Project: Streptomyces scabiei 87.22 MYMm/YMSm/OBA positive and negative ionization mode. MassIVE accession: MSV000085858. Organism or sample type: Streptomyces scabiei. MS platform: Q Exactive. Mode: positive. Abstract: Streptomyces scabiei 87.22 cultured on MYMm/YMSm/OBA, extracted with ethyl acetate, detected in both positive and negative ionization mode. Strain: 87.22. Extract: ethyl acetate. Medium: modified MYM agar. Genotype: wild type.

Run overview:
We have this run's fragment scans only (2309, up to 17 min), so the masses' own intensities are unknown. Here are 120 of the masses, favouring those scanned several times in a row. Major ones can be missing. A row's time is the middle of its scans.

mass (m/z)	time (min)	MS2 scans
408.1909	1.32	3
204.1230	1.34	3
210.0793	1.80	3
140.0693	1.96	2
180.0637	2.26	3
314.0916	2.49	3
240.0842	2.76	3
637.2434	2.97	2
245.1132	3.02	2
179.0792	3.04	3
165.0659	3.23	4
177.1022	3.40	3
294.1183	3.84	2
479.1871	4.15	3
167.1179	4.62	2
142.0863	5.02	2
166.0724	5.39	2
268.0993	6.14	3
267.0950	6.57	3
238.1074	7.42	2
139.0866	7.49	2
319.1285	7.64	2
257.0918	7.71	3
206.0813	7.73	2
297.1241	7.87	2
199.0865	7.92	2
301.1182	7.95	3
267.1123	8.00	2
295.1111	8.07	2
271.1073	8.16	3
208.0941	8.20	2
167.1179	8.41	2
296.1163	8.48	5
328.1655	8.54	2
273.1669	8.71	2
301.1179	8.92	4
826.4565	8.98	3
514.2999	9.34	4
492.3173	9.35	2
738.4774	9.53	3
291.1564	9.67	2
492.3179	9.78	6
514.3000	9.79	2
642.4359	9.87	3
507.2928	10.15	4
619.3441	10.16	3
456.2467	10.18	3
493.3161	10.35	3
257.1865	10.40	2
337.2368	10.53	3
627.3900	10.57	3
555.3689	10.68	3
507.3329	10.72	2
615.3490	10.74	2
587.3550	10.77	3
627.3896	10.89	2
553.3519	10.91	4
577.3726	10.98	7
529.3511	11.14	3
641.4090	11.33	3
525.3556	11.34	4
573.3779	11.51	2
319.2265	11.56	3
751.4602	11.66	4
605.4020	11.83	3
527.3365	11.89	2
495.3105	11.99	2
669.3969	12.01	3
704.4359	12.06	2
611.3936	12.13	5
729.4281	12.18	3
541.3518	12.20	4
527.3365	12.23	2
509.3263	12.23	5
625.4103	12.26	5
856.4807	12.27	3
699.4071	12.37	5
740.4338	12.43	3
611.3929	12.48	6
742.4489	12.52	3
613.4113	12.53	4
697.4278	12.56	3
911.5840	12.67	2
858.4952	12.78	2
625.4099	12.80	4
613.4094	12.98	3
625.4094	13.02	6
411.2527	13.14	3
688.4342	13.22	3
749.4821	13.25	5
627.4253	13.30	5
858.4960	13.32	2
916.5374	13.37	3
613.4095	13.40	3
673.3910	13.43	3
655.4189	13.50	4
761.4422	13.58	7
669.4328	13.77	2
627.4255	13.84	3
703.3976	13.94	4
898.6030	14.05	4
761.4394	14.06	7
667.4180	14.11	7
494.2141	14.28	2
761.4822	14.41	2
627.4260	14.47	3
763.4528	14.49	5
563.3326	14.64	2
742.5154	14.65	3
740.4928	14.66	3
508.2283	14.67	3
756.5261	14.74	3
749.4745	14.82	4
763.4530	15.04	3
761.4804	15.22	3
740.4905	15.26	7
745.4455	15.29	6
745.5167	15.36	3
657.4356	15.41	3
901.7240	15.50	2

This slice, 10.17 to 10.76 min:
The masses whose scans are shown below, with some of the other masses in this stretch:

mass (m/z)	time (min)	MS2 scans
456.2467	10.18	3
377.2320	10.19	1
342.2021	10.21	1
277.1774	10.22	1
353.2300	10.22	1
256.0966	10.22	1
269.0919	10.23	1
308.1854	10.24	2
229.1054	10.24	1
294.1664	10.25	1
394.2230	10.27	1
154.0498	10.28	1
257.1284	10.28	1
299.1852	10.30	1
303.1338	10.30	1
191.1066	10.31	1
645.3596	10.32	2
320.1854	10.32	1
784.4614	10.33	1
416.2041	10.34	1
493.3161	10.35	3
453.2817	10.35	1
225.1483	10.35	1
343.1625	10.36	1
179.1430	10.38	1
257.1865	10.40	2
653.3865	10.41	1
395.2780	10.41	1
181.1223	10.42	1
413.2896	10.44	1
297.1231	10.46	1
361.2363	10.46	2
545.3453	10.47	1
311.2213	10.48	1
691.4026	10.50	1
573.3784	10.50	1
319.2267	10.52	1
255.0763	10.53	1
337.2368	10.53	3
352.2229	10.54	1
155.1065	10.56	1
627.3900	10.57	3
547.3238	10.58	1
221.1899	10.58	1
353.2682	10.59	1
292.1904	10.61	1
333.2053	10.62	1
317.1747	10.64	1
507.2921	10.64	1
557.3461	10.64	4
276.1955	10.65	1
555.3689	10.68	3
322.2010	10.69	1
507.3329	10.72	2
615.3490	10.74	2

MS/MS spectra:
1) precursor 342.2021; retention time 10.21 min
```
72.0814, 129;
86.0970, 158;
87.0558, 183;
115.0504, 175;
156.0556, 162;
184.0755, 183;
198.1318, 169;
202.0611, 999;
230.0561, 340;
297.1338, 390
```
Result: Tentative composition C16H28N3O5+. The call may need more than this one scan.

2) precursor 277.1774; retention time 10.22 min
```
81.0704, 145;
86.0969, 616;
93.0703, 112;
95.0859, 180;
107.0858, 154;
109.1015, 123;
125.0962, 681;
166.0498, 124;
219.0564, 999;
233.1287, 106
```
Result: Small ions: 125.0962 C8H13O+, 109.1015 C8H13+, 107.0858 C8H11+, 95.0859 C7H11+, 93.0703 C7H9+, 86.0969 C5H12N+, 81.0704 C6H9+. Possible markers: 86.0969 (leucine or isoleucine immonium). No formula scored well. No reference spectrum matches.

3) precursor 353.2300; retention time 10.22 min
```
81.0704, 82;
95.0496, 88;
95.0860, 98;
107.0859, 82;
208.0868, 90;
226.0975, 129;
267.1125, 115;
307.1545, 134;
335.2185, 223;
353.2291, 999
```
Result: Tentative composition C18H34NaO5+. The call may need more than this one scan. (p = 0.69).
Peaks: m/z 81.0704 C6H9+; m/z 95.0496 C6H7O+; m/z 95.0860 C7H11+; m/z 107.0859 C8H11+; m/z 353.2291 C18H34NaO5+ precursor

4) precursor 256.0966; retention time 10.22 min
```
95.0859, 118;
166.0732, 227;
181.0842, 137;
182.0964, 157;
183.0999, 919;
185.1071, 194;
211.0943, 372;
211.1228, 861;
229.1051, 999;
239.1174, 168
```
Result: Tentative composition C15H14NO3+. The call may need more than this one scan. Some main peaks are unassigned, so the spectrum may be mixed.

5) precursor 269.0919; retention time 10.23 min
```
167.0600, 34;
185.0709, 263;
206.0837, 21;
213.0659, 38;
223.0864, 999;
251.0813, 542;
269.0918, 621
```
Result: Tentatively 4-oxo-4-(9H-pyrido[3,4-b]indol-1-yl)butanoic acid, O=C(O)CCC(=O)c1nccc2c1[nH]c1ccccc12 (C15H12N2O3, [M+H]+). (p = 0.54).
Peaks: m/z 185.0709 C11H9N2O+ loss of C4H4O2; m/z 223.0864 C14H11N2O+ loss of CH2O2; m/z 251.0813 C15H11N2O2+ loss of H2O; m/z 269.0918 C15H13N2O3+ precursor
Possible structures for C15H12N2O3 [M+H]+ (probability): 4-oxo-4-(9H-pyrido[3,4-b]indol-1-yl)butanoic acid, O=C(O)CCC(=O)c1nccc2c1[nH]c1ccccc12 (54%); other (46%)

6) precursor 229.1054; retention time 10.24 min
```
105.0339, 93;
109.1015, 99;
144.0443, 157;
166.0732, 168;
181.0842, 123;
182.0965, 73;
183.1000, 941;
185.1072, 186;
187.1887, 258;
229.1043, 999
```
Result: Mass differences fit CH2O2 to 183.1000. Small ions: 109.1015 C8H13+. No formula scored well. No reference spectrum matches.

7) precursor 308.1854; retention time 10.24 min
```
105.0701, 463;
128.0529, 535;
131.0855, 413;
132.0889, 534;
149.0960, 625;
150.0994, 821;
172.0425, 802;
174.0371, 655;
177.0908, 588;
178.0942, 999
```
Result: Composition C17H26NO4+; not identified further. Some main peaks are unassigned, so the spectrum may be mixed.

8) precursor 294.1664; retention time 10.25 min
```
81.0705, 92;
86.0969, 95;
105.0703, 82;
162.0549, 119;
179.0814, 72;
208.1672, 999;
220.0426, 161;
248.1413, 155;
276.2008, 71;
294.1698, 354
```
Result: Mass differences fit C3H2O3 to 208.1672. Small ions: 86.0969 C5H12N+. No formula scored well. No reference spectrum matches.

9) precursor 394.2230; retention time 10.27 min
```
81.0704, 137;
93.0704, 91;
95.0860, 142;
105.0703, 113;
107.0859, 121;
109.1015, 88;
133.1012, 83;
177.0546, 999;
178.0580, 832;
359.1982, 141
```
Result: Small ions: 133.1012 C10H13+, 109.1015 C8H13+, 107.0859 C8H11+, 105.0703 C8H9+, 95.0860 C7H11+, 93.0704 C7H9+, 81.0704 C6H9+. No formula scored well. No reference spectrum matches.

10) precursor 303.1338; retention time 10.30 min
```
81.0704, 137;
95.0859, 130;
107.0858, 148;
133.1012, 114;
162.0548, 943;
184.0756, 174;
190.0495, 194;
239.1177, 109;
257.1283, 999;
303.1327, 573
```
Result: Likely formula C16H18N2O4 ([M+H]+, ion C16H19N2O4+). (p = 1.00). Class: Carboxylic acids and derivatives.
Peaks: m/z 81.0704 C6H9+; m/z 95.0859 C7H11+; m/z 107.0858 C8H11+ loss of C8H8N2O4; m/z 133.1012 C10H13+ loss of C6H6N2O4; m/z 162.0548 C9H8NO2+ loss of C7H11NO2; m/z 184.0756 C12H10NO+ loss of C4H9NO3; m/z 190.0495 C10H8NO3+ loss of C6H11NO; m/z 239.1177 C15H15N2O+ loss of CH2O2 + H2O; m/z 257.1283 C15H17N2O2+ loss of CH2O2; m/z 303.1327 C16H19N2O4+ precursor

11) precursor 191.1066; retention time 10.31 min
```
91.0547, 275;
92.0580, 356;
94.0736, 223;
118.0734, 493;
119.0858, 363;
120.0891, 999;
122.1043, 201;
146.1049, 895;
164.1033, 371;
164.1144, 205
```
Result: Tentative composition C12H15O2+. Some main peaks are unassigned, so the spectrum may be mixed.

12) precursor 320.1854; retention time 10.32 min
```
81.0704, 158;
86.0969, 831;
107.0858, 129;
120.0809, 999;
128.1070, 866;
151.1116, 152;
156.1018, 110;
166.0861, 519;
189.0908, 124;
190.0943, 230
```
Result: Likely formula C18H25NO4 ([M+H]+, ion C18H26NO4+). (p = 0.95).
Peaks: m/z 81.0704 C6H9+; m/z 86.0969 C5H12N+; m/z 107.0858 C8H11+; m/z 120.0809 C8H10N+; m/z 128.1070 C7H14NO+ loss of C11H12O3; m/z 151.1116 C10H15O+ loss of C8H11NO3; m/z 156.1018 C8H14NO2+ loss of C10H12O2; m/z 166.0861 C9H12NO2+ loss of C9H14O2; m/z 189.0908 C12H13O2+ loss of C6H13NO2

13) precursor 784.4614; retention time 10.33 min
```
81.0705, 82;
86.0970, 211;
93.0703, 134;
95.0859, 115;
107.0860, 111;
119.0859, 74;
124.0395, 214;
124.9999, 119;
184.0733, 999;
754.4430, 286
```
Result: Small ions: 124.0395 C6H6NO2+, 119.0859 C9H11+, 107.0860 C8H11+, 95.0859 C7H11+, 93.0703 C7H9+, 86.0970 C5H12N+. No formula scored well. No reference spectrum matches.

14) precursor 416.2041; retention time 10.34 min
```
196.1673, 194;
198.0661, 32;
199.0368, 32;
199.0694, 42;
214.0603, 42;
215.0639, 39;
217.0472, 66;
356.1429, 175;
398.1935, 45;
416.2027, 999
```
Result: Likely formula C21H31NO6 ([M+Na]+, ion C21H31NNaO6+). (p = 0.84).
Peaks: m/z 196.1673 C10H23NNaO+; m/z 198.0661 C11H11NaO2+•; m/z 199.0368 C10H8NaO3+; m/z 214.0603 C11H11NaO3+•; m/z 217.0472 C10H10NaO4+ loss of C11H21NO2; m/z 398.1935 C21H29NNaO5+ loss of H2O; m/z 416.2027 C21H31NNaO6+ precursor

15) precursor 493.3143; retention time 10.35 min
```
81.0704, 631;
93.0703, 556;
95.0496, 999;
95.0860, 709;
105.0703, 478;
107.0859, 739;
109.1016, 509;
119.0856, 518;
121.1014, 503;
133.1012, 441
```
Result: Small ions: 133.1012 C10H13+, 121.1014 C9H13+, 119.0856 C9H11+, 109.1016 C8H13+, 107.0859 C8H11+, 105.0703 C8H9+, 95.0860 C7H11+, 95.0496 C6H7O+, 93.0703 C7H9+, 81.0704 C6H9+. No formula scored well. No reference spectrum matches.

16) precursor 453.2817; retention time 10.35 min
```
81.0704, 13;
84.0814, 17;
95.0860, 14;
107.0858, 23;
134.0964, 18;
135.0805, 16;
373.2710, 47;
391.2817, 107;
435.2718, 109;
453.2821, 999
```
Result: Mass differences fit H2O to 435.2718. Small ions: 135.0805 C9H11O+, 134.0964 C9H12N+, 107.0858 C8H11+, 95.0860 C7H11+, 84.0814 C5H10N+, 81.0704 C6H9+. Possible markers: 84.0814 (lysine or pipecolate immonium). No formula scored well. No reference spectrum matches.

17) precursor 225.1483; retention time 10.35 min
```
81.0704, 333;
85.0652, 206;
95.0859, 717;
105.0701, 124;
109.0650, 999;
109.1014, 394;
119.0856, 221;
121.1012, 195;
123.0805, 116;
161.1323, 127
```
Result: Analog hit: Dodecanedioic acid | O=C(O)CCCCCCCCCCC(=O)O | [M+H-H2O]+ | delta +12.0000 | +C. Ion formula C13H21O3+. Treat the relationship as a lead only.
Peaks: m/z 81.0704 C6H9+ loss of C7H12O3; m/z 85.0652 C5H9O+ loss of C8H12O2; m/z 95.0859 C7H11+ loss of C6H10O3; m/z 105.0701 C8H9+ loss of C5H12O3; m/z 109.0650 C7H9O+ loss of C6H12O2; m/z 109.1014 C8H13+ loss of C5H8O3; m/z 119.0856 C9H11+ loss of C4H10O3; m/z 121.1012 C9H13+ loss of C4H8O3; m/z 123.0805 C8H11O+ loss of C5H10O2; m/z 161.1323 C12H17+ loss of CH2O2 + H2O

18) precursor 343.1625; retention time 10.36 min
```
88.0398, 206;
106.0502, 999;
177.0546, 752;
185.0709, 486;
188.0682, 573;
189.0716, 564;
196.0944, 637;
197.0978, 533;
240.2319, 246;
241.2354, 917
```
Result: Small ions: 106.0502 C3H8NO3+, 88.0398 C3H6NO2+. No formula scored well. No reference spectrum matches.

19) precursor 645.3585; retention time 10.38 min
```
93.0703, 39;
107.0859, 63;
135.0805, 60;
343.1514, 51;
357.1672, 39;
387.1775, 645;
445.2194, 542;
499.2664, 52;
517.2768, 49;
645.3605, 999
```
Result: Small ions: 135.0805 C9H11O+, 107.0859 C8H11+, 93.0703 C7H9+. No formula scored well. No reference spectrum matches.

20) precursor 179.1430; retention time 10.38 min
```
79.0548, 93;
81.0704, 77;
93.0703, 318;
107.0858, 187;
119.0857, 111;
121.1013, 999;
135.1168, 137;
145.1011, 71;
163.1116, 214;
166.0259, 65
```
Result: Composition C12H19O+; not identified further. (p = 1.00).
Peaks: m/z 79.0548 C6H7+ loss of C6H12O; m/z 81.0704 C6H9+ loss of C6H10O; m/z 93.0703 C7H9+ loss of C5H10O; m/z 107.0858 C8H11+ loss of C4H8O; m/z 119.0857 C9H11+ loss of C3H8O; m/z 121.1013 C9H13+ loss of C3H6O; m/z 135.1168 C10H15+ loss of C2H4O; m/z 145.1011 C11H13+; m/z 163.1116 C11H15O+ loss of CH4

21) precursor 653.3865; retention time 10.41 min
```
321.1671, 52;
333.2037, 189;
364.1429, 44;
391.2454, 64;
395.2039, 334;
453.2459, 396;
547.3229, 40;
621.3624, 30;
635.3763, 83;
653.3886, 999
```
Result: Mass differences fit H2O to 635.3763. No formula scored well. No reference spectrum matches.

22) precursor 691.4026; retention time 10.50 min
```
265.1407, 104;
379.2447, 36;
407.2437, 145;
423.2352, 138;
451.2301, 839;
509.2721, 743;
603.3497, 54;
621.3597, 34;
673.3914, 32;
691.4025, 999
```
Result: Likely formula C36H60O11 ([M+Na]+, ion C36H60NaO11+). (p = 0.91).
Peaks: m/z 265.1407 C13H22NaO4+; m/z 407.2437 C23H35O6+; m/z 423.2352 C21H36NaO7+; m/z 451.2301 C22H36NaO8+; m/z 509.2721 C25H42NaO9+ loss of C11H18O2; m/z 603.3497 C32H52NaO9+ loss of C4H8O2; m/z 691.4025 C36H60NaO11+ precursor
Possible structures for C36H60O11 [M+Na]+ (probability): CCC1(C2OC(C3OC(O)(CO)C(C)CC3C)CC2C)CCC(C2(C)CCC3(CC(=O)C(C)C(C(C)C(OC)C(C)C(=O)O)O3)O2)O1 (38%); other (62%)

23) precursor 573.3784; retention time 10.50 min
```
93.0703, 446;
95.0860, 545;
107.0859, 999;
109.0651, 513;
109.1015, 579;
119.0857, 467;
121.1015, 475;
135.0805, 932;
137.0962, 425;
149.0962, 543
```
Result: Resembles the [M+H-H2O]+ spectrum of alisol A 24-acetate (CC(=O)OC(C(O)CC(C)C1=C2CC(O)C3C4(C)CCC(=O)C(C)(C)C4CCC3(C)C2(C)CC1)C(C)(C)O, m/z 515.3731); the precursor differs by +C2H2O2. That gives C34H53O7+. The scaffold is a hypothesis.
Peaks: m/z 93.0703 C7H9+; m/z 95.0860 C7H11+; m/z 107.0859 C8H11+; m/z 109.0651 C7H9O+; m/z 109.1015 C8H13+; m/z 119.0857 C9H11+; m/z 121.1015 C9H13+; m/z 135.0805 C9H11O+; m/z 137.0962 C9H13O+; m/z 149.0962 C10H13O+

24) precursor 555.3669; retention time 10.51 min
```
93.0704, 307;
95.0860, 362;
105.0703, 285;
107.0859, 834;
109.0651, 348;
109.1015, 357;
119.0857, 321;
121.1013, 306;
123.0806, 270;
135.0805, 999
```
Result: Level 3: related to the [M+H]+ ion of Alisol C monoacetate, CC(=O)OC(CC(C)C1=C2CC(O)C3C4(C)CCC(=O)C(C)(C)C4CCC3(C)C2(C)CC1=O)C1OC1(C)C, with +C2H2 (+26.0157 Da). So [M+H]+ of C34H50O6. Probably C2H2 more (two carbons and a double bond); the site is not known. Treat the relationship as a lead only.
Peaks: m/z 93.0704 C7H9+; m/z 95.0860 C7H11+; m/z 105.0703 C8H9+; m/z 107.0859 C8H11+; m/z 109.0651 C7H9O+; m/z 109.1015 C8H13+; m/z 119.0857 C9H11+; m/z 121.1013 C9H13+; m/z 123.0806 C8H11O+; m/z 135.0805 C9H11O+

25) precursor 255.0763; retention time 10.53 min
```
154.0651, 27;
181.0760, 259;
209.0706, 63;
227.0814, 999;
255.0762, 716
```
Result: Likely formula C14H10N2O3 ([M+H]+, ion C14H11N2O3+). (p = 1.00).
Peaks: m/z 181.0760 C12H9N2+ loss of C2H2O3; m/z 209.0706 C13H9N2O+ loss of CH2O2; m/z 227.0814 C13H11N2O2+ loss of CO; m/z 255.0762 C14H11N2O3+ precursor
Possible structures for C14H10N2O3 [M+H]+ (probability): 9H-Pyrido(3,4-b)indole-3-carboxylic acid, 1-acetyl-, CC(=O)c1nc(C(=O)O)cc2c1[nH]c1ccccc12 (15%); O=C(O)c1cc2c([nH]c3ccccc32)c(C=CO)n1 (in silico) (5%); 5-methyl-4-oxo-1H-1,10-phenanthroline-2-carboxylic acid, Cc1cc2cccnc2c2[nH]c(C(=O)O)cc(=O)c12 (3%); other (77%)

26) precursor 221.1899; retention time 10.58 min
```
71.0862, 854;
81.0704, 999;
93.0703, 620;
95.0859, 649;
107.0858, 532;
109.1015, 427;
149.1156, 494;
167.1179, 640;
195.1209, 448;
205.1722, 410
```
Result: Composition C15H25O+; not identified further. (p = 1.00).
Peaks: m/z 71.0862 C5H11+ loss of C10H14O; m/z 81.0704 C6H9+ loss of C9H16O; m/z 93.0703 C7H9+ loss of C8H16O; m/z 95.0859 C7H11+ loss of C8H14O; m/z 107.0858 C8H11+ loss of C7H14O; m/z 109.1015 C8H13+ loss of C7H12O

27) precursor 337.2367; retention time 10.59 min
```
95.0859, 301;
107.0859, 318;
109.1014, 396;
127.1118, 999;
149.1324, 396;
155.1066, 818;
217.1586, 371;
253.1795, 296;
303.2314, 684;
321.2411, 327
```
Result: Composition C20H33O4+; not identified further. (p = 1.00).
Peaks: m/z 95.0859 C7H11+; m/z 107.0859 C8H11+; m/z 109.1014 C8H13+; m/z 127.1118 C8H15O+; m/z 149.1324 C11H17+ loss of C9H16O4; m/z 155.1066 C9H15O2+ loss of C11H18O2; m/z 217.1586 C15H21O+ loss of C5H12O3; m/z 253.1795 C15H25O3+ loss of C5H8O

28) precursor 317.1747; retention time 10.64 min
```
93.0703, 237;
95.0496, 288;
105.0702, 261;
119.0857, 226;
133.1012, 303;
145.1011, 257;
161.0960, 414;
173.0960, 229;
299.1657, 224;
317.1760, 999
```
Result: Level 3: related to the [M+H]+ ion of 7alpha-Hydroxydehydrocostus lactone, C=C1CCC2(O)C(=C)C(=O)OC2C2C(=C)CCC12, with +C4H6O (+70.0419 Da). Ion C19H25O4+, neutral C19H24O4. Treat the relationship as a lead only.
Peaks: m/z 93.0703 C7H9+; m/z 95.0496 C6H7O+; m/z 105.0702 C8H9+; m/z 119.0857 C9H11+ loss of C10H14O4; m/z 133.1012 C10H13+ loss of C9H12O4; m/z 145.1011 C11H13+ loss of C8H12O4; m/z 161.0960 C11H13O+ loss of C8H12O3; m/z 173.0960 C12H13O+ loss of C7H12O3; m/z 317.1760 C19H25O4+ precursor

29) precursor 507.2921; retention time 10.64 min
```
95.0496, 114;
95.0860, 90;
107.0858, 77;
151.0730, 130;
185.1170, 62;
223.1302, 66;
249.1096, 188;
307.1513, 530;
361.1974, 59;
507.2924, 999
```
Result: Small ions: 107.0858 C8H11+, 95.0860 C7H11+, 95.0496 C6H7O+. Formula candidates: C26H44NaO8+ 0.20. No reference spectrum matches.

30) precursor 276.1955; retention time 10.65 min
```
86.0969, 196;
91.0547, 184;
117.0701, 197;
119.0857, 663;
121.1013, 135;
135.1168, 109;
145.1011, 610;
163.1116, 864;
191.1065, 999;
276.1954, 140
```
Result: Likely formula C17H25NO2 ([M+H]+, ion C17H26NO2+). (p = 0.88).
Peaks: m/z 86.0969 C5H12N+ loss of C12H14O2; m/z 91.0547 C7H7+ loss of C10H19NO2; m/z 117.0701 C9H9+ loss of C8H17NO2; m/z 119.0857 C9H11+ loss of C8H15NO2; m/z 121.1013 C9H13+ loss of C8H13NO2; m/z 135.1168 C10H15+ loss of C7H11NO2; m/z 145.1011 C11H13+ loss of C6H13NO2; m/z 163.1116 C11H15O+ loss of C6H11NO; m/z 191.1065 C12H15O2+ loss of C5H11N; m/z 276.1954 C17H26NO2+ precursor

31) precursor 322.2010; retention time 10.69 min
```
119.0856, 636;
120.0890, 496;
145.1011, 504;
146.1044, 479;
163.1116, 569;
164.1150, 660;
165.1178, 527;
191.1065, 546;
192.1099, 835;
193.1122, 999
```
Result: Composition C18H28NO4+; not identified further. Some main peaks are unassigned, so the spectrum may be mixed.

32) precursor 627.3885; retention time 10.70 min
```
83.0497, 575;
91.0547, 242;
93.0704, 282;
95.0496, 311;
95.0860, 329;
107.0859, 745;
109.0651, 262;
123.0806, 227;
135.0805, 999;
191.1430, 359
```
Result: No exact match. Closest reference: carbenoxolone, CC1(C(=O)O)CCC2(C)CCC3(C)C(=CC(=O)C4C5(C)CCC(OC(=O)CCC(=O)O)C(C)(C)C5CCC43C)C2C1 ([M+H]+ 571.3629), shifted by +56.0262 (+C3H4O). So [M+H]+ of C37H54O8. Treat the relationship as a lead only.
Peaks: m/z 83.0497 C5H7O+; m/z 91.0547 C7H7+; m/z 93.0704 C7H9+; m/z 95.0496 C6H7O+; m/z 95.0860 C7H11+; m/z 107.0859 C8H11+; m/z 109.0651 C7H9O+; m/z 123.0806 C8H11O+; m/z 135.0805 C9H11O+; m/z 191.1430 C13H19O+

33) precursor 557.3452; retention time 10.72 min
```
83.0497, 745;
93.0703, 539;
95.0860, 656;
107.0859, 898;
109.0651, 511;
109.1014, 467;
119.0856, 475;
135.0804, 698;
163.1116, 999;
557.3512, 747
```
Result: Likely formula C33H48O7 ([M+H]+, ion C33H49O7+). (p = 0.81).
Peaks: m/z 83.0497 C5H7O+; m/z 93.0703 C7H9+; m/z 95.0860 C7H11+; m/z 107.0859 C8H11+; m/z 109.0651 C7H9O+; m/z 109.1014 C8H13+; m/z 119.0856 C9H11+; m/z 135.0804 C9H11O+; m/z 163.1116 C11H15O+; m/z 557.3512 C33H49O7+ precursor
Possible structures for C33H48O7 [M+H]+ (probability): Kazusamycin, CCC(C=CC1OC(=O)C=CC1C)=CC(C)CC=CC(C)=CC(CO)C(=O)C(C)C(O)C(C)CC(C)=CC(=O)O (10%); other (90%)

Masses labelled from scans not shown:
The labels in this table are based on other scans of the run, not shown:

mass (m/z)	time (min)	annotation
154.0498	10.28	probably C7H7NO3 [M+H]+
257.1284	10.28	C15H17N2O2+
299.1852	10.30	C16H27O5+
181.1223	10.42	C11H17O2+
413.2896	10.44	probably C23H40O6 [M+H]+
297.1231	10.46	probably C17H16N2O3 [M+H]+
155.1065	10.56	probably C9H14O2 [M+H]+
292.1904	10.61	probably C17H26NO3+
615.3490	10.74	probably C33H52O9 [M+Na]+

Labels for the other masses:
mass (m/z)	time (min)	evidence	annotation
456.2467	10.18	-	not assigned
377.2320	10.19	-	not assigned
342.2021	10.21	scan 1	tentatively C16H28N3O5+
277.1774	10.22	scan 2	not assigned
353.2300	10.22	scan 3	tentatively C18H34NaO5+
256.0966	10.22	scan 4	tentatively C15H14NO3+ (the spectrum may be mixed)
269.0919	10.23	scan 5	tentatively 4-oxo-4-(9H-pyrido[3,4-b]indol-1-yl)butanoic acid, C15H12N2O3 [M+H]+
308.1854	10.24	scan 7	probably C17H26NO4+ (the spectrum may be mixed)
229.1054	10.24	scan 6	not assigned
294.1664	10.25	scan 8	not assigned
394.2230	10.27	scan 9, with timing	probably [M+H]+ of the molecule that gives 416.2041 (C21H31NO6)
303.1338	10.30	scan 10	probably C16H18N2O4 [M+H]+
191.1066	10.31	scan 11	tentatively C12H15O2+ (the spectrum may be mixed)
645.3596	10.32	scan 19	not assigned
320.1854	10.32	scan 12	probably C18H25NO4 [M+H]+
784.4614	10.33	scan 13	not assigned
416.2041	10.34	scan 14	probably C21H31NO6 [M+Na]+
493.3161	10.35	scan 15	not assigned
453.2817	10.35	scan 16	not assigned
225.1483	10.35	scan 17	C13H21O3+
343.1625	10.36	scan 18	not assigned
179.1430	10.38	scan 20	C12H19O+
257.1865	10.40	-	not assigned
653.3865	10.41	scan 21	not assigned
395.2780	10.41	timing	probably [M+H-H2O]+ of the molecule that gives 413.2896 (C23H40O6)
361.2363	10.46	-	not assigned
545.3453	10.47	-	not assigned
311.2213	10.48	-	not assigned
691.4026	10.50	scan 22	probably C36H60O11 [M+Na]+
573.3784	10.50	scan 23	C34H53O7+
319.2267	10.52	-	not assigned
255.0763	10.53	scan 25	probably C14H10N2O3 [M+H]+
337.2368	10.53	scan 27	C20H33O4+
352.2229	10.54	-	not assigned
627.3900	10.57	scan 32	probably C37H54O8 [M+H]+
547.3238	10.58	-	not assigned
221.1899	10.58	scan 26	C15H25O+
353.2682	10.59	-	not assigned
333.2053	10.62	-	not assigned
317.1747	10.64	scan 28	probably C19H24O4 [M+H]+
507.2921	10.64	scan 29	not assigned
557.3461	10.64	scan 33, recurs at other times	probably C33H48O7 [M+H]+ (perhaps background, or a peak's tail)
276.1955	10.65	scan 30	probably C17H25NO2 [M+H]+
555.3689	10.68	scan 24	probably C34H50O6 [M+H]+
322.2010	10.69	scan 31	probably C18H28NO4+ (the spectrum may be mixed)
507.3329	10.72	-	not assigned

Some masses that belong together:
- At 10.34 min, 2 masses probably come from one molecule, C21H31NO6: 416.2041 [M+Na]+ and 394.2230 [M+H]+.
- At 10.44 min, 2 masses probably come from one molecule, C23H40O6: 413.2896 [M+H]+ and 395.2780 [M+H-H2O]+.